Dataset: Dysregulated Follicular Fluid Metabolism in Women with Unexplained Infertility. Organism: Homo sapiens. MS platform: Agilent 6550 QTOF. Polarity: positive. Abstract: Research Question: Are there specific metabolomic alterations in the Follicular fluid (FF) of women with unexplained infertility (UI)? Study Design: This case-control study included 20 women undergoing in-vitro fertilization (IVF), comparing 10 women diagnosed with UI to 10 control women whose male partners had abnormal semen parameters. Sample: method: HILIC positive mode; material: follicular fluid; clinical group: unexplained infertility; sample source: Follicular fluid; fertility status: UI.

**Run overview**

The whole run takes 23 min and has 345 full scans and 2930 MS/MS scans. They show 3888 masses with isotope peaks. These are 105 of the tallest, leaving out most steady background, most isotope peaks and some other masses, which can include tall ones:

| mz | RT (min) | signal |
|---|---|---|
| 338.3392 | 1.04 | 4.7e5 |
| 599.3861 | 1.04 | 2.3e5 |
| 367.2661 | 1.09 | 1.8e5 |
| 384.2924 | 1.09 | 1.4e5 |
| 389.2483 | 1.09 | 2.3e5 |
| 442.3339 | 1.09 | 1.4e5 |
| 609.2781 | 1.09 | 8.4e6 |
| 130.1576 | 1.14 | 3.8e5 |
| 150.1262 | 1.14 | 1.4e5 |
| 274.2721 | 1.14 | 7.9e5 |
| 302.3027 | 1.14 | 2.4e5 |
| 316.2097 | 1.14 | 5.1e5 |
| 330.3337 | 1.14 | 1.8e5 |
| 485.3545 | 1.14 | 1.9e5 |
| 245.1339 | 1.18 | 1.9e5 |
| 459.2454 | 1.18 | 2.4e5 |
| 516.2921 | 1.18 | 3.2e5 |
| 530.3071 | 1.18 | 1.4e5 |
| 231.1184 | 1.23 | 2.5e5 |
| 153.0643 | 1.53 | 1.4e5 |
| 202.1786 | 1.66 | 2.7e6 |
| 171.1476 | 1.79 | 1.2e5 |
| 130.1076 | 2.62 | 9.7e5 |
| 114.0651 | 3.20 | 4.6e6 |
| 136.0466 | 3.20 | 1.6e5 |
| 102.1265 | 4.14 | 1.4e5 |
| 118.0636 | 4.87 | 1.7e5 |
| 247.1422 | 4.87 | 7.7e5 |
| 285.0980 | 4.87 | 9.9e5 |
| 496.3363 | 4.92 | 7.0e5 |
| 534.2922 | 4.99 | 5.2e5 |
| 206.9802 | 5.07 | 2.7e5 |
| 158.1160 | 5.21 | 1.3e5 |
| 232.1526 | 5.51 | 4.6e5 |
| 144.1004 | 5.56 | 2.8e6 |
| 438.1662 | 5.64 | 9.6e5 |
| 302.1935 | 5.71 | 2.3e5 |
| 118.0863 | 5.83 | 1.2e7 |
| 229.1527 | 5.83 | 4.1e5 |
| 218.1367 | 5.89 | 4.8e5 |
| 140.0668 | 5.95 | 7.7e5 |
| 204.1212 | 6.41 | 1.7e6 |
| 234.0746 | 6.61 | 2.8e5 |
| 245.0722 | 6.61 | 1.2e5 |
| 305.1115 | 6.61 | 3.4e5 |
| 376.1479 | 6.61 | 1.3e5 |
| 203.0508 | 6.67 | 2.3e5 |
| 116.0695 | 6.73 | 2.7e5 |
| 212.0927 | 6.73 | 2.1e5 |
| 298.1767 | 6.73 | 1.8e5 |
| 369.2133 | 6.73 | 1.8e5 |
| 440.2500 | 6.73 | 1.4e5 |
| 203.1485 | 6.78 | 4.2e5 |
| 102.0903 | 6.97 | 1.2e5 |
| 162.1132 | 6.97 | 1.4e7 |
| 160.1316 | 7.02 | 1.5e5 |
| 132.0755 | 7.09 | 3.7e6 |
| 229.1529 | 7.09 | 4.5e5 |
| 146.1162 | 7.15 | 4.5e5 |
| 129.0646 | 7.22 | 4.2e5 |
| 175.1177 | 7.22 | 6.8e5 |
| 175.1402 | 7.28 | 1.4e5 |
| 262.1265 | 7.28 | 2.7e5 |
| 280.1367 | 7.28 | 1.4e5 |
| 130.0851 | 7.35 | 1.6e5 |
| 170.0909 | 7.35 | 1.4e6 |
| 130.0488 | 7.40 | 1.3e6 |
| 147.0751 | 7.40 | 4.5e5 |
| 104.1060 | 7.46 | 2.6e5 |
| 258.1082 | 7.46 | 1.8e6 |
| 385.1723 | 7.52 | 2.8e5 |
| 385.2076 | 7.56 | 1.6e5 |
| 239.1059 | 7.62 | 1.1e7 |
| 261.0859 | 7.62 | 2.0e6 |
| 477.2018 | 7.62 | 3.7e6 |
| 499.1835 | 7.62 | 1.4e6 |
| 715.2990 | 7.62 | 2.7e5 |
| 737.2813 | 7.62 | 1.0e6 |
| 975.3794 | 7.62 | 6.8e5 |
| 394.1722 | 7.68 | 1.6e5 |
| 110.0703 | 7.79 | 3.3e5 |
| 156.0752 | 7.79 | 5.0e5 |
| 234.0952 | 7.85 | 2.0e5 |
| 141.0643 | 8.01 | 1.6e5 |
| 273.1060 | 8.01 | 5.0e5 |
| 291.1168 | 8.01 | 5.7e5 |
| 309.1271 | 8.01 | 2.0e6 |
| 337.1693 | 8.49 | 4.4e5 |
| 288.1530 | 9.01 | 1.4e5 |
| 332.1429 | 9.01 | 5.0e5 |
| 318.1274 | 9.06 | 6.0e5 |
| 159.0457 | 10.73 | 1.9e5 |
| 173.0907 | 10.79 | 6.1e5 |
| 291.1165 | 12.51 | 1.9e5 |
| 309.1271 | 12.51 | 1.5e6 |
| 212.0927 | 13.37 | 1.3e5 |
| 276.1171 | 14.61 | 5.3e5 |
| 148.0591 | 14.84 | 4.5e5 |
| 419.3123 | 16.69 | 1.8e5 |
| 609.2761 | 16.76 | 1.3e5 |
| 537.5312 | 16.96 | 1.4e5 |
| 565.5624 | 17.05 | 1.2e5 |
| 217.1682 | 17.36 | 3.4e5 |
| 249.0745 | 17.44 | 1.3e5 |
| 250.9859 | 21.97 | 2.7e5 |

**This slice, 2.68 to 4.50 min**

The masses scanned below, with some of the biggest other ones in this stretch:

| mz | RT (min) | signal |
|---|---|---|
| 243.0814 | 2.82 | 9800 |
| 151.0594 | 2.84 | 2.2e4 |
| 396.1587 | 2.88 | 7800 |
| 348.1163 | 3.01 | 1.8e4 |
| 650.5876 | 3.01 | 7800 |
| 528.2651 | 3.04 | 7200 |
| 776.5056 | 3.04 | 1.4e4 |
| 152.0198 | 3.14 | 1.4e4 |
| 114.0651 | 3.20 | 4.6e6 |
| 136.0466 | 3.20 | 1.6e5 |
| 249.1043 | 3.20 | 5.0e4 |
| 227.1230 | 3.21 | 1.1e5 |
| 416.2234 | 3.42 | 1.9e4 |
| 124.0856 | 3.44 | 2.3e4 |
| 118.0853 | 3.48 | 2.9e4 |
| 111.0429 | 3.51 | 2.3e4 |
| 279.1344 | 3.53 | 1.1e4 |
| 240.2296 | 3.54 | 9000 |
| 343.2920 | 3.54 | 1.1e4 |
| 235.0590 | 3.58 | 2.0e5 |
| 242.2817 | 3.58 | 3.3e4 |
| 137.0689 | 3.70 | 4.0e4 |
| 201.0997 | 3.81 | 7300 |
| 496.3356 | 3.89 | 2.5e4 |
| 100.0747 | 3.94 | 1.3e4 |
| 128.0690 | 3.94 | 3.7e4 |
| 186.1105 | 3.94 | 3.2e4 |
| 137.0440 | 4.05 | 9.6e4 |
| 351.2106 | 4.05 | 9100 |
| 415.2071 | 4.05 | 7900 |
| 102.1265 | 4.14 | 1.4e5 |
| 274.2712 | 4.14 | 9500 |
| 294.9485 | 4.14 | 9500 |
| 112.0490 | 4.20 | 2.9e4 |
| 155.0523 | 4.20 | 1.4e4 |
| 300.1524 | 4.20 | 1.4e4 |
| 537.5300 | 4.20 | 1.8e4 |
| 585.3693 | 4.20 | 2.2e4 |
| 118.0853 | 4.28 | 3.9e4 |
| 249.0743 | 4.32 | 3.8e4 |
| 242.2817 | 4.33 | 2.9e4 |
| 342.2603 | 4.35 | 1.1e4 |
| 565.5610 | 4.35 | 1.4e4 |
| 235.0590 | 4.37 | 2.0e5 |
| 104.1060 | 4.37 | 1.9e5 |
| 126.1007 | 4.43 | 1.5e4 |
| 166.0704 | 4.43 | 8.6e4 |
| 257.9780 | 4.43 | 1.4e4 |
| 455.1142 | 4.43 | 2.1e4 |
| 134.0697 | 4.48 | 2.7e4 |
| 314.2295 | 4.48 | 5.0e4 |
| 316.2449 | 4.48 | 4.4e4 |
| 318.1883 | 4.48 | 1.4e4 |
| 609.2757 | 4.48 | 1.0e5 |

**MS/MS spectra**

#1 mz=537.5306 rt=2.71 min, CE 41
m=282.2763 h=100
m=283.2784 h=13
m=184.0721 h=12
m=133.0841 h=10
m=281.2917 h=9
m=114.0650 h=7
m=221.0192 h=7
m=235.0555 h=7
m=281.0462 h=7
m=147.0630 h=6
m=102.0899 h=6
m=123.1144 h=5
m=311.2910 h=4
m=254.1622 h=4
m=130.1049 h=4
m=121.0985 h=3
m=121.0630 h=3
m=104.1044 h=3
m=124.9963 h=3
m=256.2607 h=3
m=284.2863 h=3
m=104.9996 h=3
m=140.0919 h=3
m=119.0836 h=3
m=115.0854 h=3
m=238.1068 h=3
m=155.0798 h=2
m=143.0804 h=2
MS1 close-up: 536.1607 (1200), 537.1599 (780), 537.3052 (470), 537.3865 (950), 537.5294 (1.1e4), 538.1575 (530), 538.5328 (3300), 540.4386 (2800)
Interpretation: [M+H]+ of C34H68N2O2; a weak lead is N-[2-(hexadecanoylamino)ethyl]hexadecanamide, CCCCCCCCCCCCCCCC(=O)NCCNC(=O)CCCCCCCCCCCCCCC or something close to it. A better scan would help confirm this.
Peaks:
282.2763: C18H36NO+
281.2917: C18H37N2+
102.0899: C5H12NO+

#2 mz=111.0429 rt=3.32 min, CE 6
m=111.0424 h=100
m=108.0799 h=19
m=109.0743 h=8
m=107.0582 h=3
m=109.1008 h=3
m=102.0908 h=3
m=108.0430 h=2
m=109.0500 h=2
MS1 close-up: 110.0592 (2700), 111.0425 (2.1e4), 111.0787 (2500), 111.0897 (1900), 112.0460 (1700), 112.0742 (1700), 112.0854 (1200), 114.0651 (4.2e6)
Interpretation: Ion formula C6H7O2+; adduct and structure open. May be an in-source fragment.

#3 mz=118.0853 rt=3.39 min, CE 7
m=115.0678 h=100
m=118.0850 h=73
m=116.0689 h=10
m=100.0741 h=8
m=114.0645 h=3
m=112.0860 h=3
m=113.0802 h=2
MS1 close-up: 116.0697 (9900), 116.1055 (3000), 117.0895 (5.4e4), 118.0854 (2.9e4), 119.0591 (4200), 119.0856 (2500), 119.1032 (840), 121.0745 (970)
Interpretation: Tentative composition C5H12NO2+. Much of the strong signal is not assigned to this ion.

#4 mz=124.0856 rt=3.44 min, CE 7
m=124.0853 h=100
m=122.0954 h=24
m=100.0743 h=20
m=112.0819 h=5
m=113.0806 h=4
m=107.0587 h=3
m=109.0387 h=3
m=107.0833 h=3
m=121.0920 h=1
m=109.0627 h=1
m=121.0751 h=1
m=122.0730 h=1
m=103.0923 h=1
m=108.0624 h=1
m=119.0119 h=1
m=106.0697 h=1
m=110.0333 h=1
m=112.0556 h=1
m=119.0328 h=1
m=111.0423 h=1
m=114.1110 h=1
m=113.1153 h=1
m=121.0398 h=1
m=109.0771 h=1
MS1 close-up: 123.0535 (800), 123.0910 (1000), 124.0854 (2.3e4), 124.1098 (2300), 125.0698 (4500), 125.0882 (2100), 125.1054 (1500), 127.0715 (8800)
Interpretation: Tentative composition C6H10N3+. This spectrum alone may not be enough to confirm it.

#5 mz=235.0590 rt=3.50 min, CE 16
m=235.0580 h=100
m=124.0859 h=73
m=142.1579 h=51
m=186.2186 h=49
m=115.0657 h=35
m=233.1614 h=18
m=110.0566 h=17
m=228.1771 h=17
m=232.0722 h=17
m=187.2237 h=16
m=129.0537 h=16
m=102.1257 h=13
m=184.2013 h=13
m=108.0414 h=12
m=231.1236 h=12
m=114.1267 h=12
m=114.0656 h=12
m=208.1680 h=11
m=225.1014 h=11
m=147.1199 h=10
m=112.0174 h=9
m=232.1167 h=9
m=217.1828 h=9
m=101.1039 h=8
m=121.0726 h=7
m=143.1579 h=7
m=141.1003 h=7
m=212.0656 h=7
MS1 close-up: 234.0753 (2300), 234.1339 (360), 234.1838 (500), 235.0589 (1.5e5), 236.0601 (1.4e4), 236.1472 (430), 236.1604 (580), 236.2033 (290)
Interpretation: Fragments with one fitting formula: 129.0537 C6H9O3+.

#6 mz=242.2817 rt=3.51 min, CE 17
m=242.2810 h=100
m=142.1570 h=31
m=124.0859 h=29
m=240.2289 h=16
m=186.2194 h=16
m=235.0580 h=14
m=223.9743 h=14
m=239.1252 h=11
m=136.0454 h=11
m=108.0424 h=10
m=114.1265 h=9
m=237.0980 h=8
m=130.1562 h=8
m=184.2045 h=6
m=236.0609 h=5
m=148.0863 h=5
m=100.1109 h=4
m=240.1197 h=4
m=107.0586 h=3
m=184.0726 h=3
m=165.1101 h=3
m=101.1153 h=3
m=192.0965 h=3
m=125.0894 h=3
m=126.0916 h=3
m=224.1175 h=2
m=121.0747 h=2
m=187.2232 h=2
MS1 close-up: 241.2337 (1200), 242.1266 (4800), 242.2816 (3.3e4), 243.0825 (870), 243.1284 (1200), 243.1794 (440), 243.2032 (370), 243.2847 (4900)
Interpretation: Tentative composition C16H36N+.

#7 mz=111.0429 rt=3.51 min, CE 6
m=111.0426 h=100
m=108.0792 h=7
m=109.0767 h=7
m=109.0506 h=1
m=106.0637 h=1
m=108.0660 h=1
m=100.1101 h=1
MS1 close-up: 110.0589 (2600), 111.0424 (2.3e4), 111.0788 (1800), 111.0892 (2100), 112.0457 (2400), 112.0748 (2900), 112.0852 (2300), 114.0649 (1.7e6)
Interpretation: Tentative composition C6H7O2+. May be an in-source fragment.

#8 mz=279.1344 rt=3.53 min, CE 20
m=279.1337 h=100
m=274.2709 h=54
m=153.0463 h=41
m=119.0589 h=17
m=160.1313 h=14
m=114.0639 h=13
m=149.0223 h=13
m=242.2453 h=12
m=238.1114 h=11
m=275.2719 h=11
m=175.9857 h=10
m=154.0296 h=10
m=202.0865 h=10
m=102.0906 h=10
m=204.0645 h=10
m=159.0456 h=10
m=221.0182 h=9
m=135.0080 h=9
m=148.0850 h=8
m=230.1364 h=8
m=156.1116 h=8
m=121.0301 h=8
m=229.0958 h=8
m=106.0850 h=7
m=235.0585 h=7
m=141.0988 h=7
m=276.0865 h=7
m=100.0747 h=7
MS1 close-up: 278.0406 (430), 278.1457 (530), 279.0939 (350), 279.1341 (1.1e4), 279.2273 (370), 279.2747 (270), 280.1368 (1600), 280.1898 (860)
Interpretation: Fragments with one fitting formula: 148.0850 C8H10N3+, 119.0589 C7H7N2+, 106.0850 C4H12NO2+, 102.0906 C5H12NO+.

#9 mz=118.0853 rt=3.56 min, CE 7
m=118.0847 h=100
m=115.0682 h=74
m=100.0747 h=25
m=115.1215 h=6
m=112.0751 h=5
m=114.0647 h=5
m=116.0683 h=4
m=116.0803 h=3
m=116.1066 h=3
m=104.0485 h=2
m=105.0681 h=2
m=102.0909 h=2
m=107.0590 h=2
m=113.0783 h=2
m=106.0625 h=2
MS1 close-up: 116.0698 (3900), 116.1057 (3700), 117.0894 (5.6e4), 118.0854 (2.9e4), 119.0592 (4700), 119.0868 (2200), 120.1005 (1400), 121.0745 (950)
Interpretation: Tentative composition C5H12NO2+.

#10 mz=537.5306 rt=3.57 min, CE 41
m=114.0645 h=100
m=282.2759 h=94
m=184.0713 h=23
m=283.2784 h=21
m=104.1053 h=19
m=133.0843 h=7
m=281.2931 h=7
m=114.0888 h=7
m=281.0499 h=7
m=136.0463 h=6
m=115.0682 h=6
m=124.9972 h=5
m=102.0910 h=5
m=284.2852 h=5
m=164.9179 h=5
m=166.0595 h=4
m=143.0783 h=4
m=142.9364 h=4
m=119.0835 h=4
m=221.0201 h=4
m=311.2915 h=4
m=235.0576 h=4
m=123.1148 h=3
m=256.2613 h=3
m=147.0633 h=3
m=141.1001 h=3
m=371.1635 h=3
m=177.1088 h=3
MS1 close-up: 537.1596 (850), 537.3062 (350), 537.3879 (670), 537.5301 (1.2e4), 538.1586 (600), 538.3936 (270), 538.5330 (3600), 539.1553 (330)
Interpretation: C34H69N2O2+; most likely C34H68N2O2 as [M+H]+. No structure assigned. Much of the strong signal is not assigned to this ion.

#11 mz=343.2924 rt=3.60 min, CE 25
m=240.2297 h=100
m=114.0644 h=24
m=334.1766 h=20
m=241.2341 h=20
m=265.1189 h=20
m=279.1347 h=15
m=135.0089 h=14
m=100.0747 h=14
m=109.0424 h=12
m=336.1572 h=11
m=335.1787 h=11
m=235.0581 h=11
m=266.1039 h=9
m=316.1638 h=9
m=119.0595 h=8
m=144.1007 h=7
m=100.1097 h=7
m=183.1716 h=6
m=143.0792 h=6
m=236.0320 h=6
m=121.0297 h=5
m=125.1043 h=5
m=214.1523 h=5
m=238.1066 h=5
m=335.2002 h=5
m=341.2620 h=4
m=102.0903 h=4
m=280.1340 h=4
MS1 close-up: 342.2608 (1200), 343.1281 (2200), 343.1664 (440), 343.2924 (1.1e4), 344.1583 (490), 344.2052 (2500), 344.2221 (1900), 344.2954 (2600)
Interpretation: Tentative composition C19H39N2O3+. Much of the strong signal is not assigned to this ion.

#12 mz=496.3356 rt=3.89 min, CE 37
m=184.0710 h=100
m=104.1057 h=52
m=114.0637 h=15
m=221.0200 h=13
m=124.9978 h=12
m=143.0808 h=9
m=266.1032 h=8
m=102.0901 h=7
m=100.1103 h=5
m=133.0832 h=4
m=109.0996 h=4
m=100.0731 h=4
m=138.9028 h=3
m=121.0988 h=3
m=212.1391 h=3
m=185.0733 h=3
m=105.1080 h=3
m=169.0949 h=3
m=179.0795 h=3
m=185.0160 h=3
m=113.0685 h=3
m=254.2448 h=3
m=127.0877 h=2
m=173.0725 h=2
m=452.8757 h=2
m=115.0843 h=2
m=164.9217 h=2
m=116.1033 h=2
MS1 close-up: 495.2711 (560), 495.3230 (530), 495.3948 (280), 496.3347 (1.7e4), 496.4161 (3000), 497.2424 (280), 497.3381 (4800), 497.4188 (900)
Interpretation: [M+H]+ of LPC 16:0, C24H50NO7P (rule-based lipid annotation).
Peaks:
221.0200: C7H10O6P+
184.0710: C5H15NO4P+
124.9978: C2H6O4P+
104.1057: C5H14NO+
102.0901: C5H12NO+
100.1103: C6H14N+

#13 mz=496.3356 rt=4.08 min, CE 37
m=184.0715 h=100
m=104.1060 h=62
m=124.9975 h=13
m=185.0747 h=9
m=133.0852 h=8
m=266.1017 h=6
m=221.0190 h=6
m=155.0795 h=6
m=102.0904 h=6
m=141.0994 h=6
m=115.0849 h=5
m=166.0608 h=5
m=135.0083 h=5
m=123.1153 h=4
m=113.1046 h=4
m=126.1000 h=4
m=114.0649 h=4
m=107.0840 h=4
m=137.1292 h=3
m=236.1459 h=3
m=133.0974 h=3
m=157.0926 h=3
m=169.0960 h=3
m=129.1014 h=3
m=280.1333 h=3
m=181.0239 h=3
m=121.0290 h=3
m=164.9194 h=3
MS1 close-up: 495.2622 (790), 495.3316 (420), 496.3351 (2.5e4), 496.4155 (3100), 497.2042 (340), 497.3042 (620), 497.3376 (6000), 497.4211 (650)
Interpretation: Level 3: LPC 16:0 | C24H50NO7P | [M+H]+.
Peaks:
221.0190: C7H10O6P+
184.0715: C5H15NO4P+
166.0608: C5H13NO3P+
123.1153: C9H15+
104.1060: C5H14NO+
102.0904: C5H12NO+

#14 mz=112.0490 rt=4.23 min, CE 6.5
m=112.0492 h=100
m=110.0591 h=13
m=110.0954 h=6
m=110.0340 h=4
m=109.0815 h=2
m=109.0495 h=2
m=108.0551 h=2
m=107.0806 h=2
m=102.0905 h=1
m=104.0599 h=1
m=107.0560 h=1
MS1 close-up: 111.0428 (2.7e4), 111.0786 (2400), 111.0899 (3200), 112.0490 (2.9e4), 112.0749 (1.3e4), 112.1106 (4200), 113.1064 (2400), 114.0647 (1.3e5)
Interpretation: Unknown.

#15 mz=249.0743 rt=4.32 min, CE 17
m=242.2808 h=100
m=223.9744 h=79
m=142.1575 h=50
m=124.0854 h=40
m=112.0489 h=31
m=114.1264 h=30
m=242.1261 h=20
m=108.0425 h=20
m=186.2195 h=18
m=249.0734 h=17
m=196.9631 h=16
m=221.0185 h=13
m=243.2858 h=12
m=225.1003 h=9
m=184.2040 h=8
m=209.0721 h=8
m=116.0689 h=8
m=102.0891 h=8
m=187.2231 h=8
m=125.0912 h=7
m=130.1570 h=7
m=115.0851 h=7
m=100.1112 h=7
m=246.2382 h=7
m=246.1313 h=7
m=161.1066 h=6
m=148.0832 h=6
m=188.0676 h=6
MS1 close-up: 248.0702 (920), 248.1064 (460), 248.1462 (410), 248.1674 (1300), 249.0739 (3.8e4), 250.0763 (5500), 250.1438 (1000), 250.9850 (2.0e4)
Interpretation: Fragments with one fitting formula: 124.0854 C6H10N3+, 116.0689 C5H10NO2+, 115.0851 C5H11N2O+, 112.0489 C4H6N3O+, 100.1112 C6H14N+.

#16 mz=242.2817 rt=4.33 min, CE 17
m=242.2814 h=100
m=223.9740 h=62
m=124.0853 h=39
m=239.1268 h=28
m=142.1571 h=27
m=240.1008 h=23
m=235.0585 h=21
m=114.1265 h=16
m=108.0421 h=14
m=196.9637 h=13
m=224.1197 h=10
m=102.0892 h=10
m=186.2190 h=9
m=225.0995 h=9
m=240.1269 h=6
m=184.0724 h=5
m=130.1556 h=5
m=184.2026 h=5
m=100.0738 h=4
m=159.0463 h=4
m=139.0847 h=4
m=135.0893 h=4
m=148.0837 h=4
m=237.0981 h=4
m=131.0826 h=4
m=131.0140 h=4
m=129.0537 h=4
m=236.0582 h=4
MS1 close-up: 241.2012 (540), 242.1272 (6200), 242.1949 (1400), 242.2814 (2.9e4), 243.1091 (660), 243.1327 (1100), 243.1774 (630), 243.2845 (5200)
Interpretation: Tentative composition C16H36N+. Much of the strong signal is not assigned to this ion.

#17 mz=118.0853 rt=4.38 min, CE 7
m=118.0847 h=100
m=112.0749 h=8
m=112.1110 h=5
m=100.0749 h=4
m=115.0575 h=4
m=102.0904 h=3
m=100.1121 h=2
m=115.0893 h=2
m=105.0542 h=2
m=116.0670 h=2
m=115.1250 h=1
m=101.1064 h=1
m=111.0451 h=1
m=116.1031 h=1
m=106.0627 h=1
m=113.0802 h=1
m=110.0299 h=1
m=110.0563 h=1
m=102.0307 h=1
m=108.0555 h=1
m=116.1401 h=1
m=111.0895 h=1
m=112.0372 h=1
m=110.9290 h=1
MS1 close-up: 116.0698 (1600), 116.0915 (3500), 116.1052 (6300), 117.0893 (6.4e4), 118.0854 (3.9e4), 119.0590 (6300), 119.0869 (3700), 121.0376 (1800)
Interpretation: Ion formula C5H12NO2+; adduct and structure open. A better scan would help confirm this.

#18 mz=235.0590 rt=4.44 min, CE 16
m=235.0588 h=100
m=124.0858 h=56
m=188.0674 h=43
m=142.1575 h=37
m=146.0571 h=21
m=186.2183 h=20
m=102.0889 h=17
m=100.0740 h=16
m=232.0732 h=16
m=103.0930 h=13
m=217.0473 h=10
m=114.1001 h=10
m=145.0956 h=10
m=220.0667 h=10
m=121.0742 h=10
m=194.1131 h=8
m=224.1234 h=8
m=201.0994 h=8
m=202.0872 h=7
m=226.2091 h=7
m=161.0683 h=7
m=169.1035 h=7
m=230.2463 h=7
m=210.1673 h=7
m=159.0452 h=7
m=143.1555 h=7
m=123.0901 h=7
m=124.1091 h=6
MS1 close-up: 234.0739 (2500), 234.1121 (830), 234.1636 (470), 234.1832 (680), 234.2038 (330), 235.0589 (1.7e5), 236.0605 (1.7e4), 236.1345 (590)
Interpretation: Mass differences fit H2O to 217.0473. Fragments with one fitting formula: 124.0858 C6H10N3+.

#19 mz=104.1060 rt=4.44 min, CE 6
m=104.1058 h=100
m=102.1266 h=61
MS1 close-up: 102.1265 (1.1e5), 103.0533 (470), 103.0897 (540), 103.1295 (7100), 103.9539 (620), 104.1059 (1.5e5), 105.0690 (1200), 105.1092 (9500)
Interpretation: Tentative composition C5H14NO+. May be an in-source fragment.

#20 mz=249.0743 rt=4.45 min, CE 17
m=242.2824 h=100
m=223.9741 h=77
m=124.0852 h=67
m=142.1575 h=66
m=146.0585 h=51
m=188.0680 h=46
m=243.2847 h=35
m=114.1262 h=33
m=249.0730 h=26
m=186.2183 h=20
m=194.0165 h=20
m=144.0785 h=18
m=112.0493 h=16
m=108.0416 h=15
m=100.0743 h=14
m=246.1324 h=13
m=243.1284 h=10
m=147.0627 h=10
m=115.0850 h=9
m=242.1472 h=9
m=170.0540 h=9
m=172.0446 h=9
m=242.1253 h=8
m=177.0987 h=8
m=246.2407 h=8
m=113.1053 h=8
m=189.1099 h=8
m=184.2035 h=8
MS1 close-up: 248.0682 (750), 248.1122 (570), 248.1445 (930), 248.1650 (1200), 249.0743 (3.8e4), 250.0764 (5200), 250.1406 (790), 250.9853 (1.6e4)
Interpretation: Fragments with one fitting formula: 170.0540 C6H8N3O3+, 124.0852 C6H10N3+, 115.0850 C5H11N2O+, 112.0493 C4H6N3O+.

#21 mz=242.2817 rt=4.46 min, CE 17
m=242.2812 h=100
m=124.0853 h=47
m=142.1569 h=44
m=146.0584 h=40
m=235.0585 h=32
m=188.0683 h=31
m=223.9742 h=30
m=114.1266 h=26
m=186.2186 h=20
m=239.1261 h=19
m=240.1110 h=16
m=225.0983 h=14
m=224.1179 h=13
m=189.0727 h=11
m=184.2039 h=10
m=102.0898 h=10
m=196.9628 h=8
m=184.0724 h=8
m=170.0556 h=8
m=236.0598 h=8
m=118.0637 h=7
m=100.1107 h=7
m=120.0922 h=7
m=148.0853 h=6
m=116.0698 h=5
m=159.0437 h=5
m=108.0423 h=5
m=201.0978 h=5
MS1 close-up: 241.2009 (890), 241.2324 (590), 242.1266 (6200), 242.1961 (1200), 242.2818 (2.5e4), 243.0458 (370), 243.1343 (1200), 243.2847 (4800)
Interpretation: Tentative composition C16H36N+. A better scan would help confirm this. Much of the strong signal is not assigned to this ion.

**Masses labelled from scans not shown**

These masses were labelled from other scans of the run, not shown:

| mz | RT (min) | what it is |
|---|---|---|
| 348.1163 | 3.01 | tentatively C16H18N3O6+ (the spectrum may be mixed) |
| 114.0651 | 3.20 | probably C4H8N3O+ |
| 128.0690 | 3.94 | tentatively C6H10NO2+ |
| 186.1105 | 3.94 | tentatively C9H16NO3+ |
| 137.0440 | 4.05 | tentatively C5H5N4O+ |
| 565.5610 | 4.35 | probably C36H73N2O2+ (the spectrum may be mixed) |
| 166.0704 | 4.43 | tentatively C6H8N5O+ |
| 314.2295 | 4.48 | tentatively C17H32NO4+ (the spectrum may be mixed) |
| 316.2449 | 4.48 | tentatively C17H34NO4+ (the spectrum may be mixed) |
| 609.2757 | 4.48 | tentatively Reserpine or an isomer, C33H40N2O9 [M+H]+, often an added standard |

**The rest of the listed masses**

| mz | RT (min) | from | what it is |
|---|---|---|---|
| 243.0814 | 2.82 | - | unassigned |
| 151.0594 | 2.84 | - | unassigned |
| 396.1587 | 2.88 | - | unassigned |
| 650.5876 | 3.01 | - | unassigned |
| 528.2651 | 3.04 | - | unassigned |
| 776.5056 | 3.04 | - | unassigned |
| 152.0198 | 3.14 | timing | probably [M+K]+ of the molecule that gives 114.0651 (C4H7N3O) |
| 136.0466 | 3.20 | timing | probably [M+Na]+ of the molecule that gives 114.0651 (C4H7N3O) |
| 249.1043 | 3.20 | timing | probably [2M+Na]+ of the molecule that gives 114.0651 (C4H7N3O) |
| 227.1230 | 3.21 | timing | probably [2M+H]+ of the molecule that gives 114.0651 (C4H7N3O) |
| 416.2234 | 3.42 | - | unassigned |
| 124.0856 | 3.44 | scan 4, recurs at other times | tentatively C6H10N3+ (perhaps background, or a peak's tail) |
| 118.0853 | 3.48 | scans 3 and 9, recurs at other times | tentatively C5H12NO2+ (the spectrum may be mixed) (perhaps background, or a peak's tail) |
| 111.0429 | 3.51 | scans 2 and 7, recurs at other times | probably C6H7O2+ (perhaps background, or a peak's tail) |
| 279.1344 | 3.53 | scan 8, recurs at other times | unassigned (perhaps background, or a peak's tail) |
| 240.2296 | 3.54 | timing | probably an in-source fragment of the molecule that gives 343.2920 (tentatively C19H39N2O3+) |
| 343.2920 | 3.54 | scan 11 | tentatively C19H39N2O3+ (the spectrum may be mixed) |
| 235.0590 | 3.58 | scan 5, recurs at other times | unassigned (perhaps background, or a peak's tail) |
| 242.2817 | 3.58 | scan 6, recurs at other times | tentatively C16H36N+ (perhaps background, or a peak's tail) |
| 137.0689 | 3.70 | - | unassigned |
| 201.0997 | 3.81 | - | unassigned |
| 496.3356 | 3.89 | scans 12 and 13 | LPC 16:0, C24H50NO7P [M+H]+ |
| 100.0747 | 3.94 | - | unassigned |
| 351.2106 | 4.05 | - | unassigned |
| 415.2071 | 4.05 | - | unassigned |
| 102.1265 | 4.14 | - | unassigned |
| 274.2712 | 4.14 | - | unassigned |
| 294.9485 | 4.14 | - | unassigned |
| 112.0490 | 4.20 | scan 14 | unassigned |
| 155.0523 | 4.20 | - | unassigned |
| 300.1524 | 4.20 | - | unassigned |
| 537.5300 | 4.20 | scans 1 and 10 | tentatively N-[2-(hexadecanoylamino)ethyl]hexadecanamide or an isomer, C34H68N2O2 [M+H]+, usually a lab contaminant |
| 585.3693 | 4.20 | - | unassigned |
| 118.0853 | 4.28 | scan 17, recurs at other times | probably C5H12NO2+ (perhaps background, or a peak's tail) |
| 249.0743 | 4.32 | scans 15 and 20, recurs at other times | unassigned (perhaps background, or a peak's tail) |
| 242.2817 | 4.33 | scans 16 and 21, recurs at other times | tentatively C16H36N+ (the spectrum may be mixed) (perhaps background, or a peak's tail) |
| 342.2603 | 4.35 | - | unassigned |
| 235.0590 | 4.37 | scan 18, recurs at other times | unassigned (perhaps background, or a peak's tail) |
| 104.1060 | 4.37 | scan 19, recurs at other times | tentatively C5H14NO+ (perhaps background, or a peak's tail) |
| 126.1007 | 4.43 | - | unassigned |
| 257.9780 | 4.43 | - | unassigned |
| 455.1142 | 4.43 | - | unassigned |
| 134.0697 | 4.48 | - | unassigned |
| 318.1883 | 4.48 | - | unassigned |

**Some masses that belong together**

- At 3.20 min, 5 masses probably come from one molecule, C4H7N3O: 114.0651 [M+H]+, 136.0466 [M+Na]+, 152.0198 [M+K]+, 227.1230 [2M+H]+ and 249.1043 [2M+Na]+.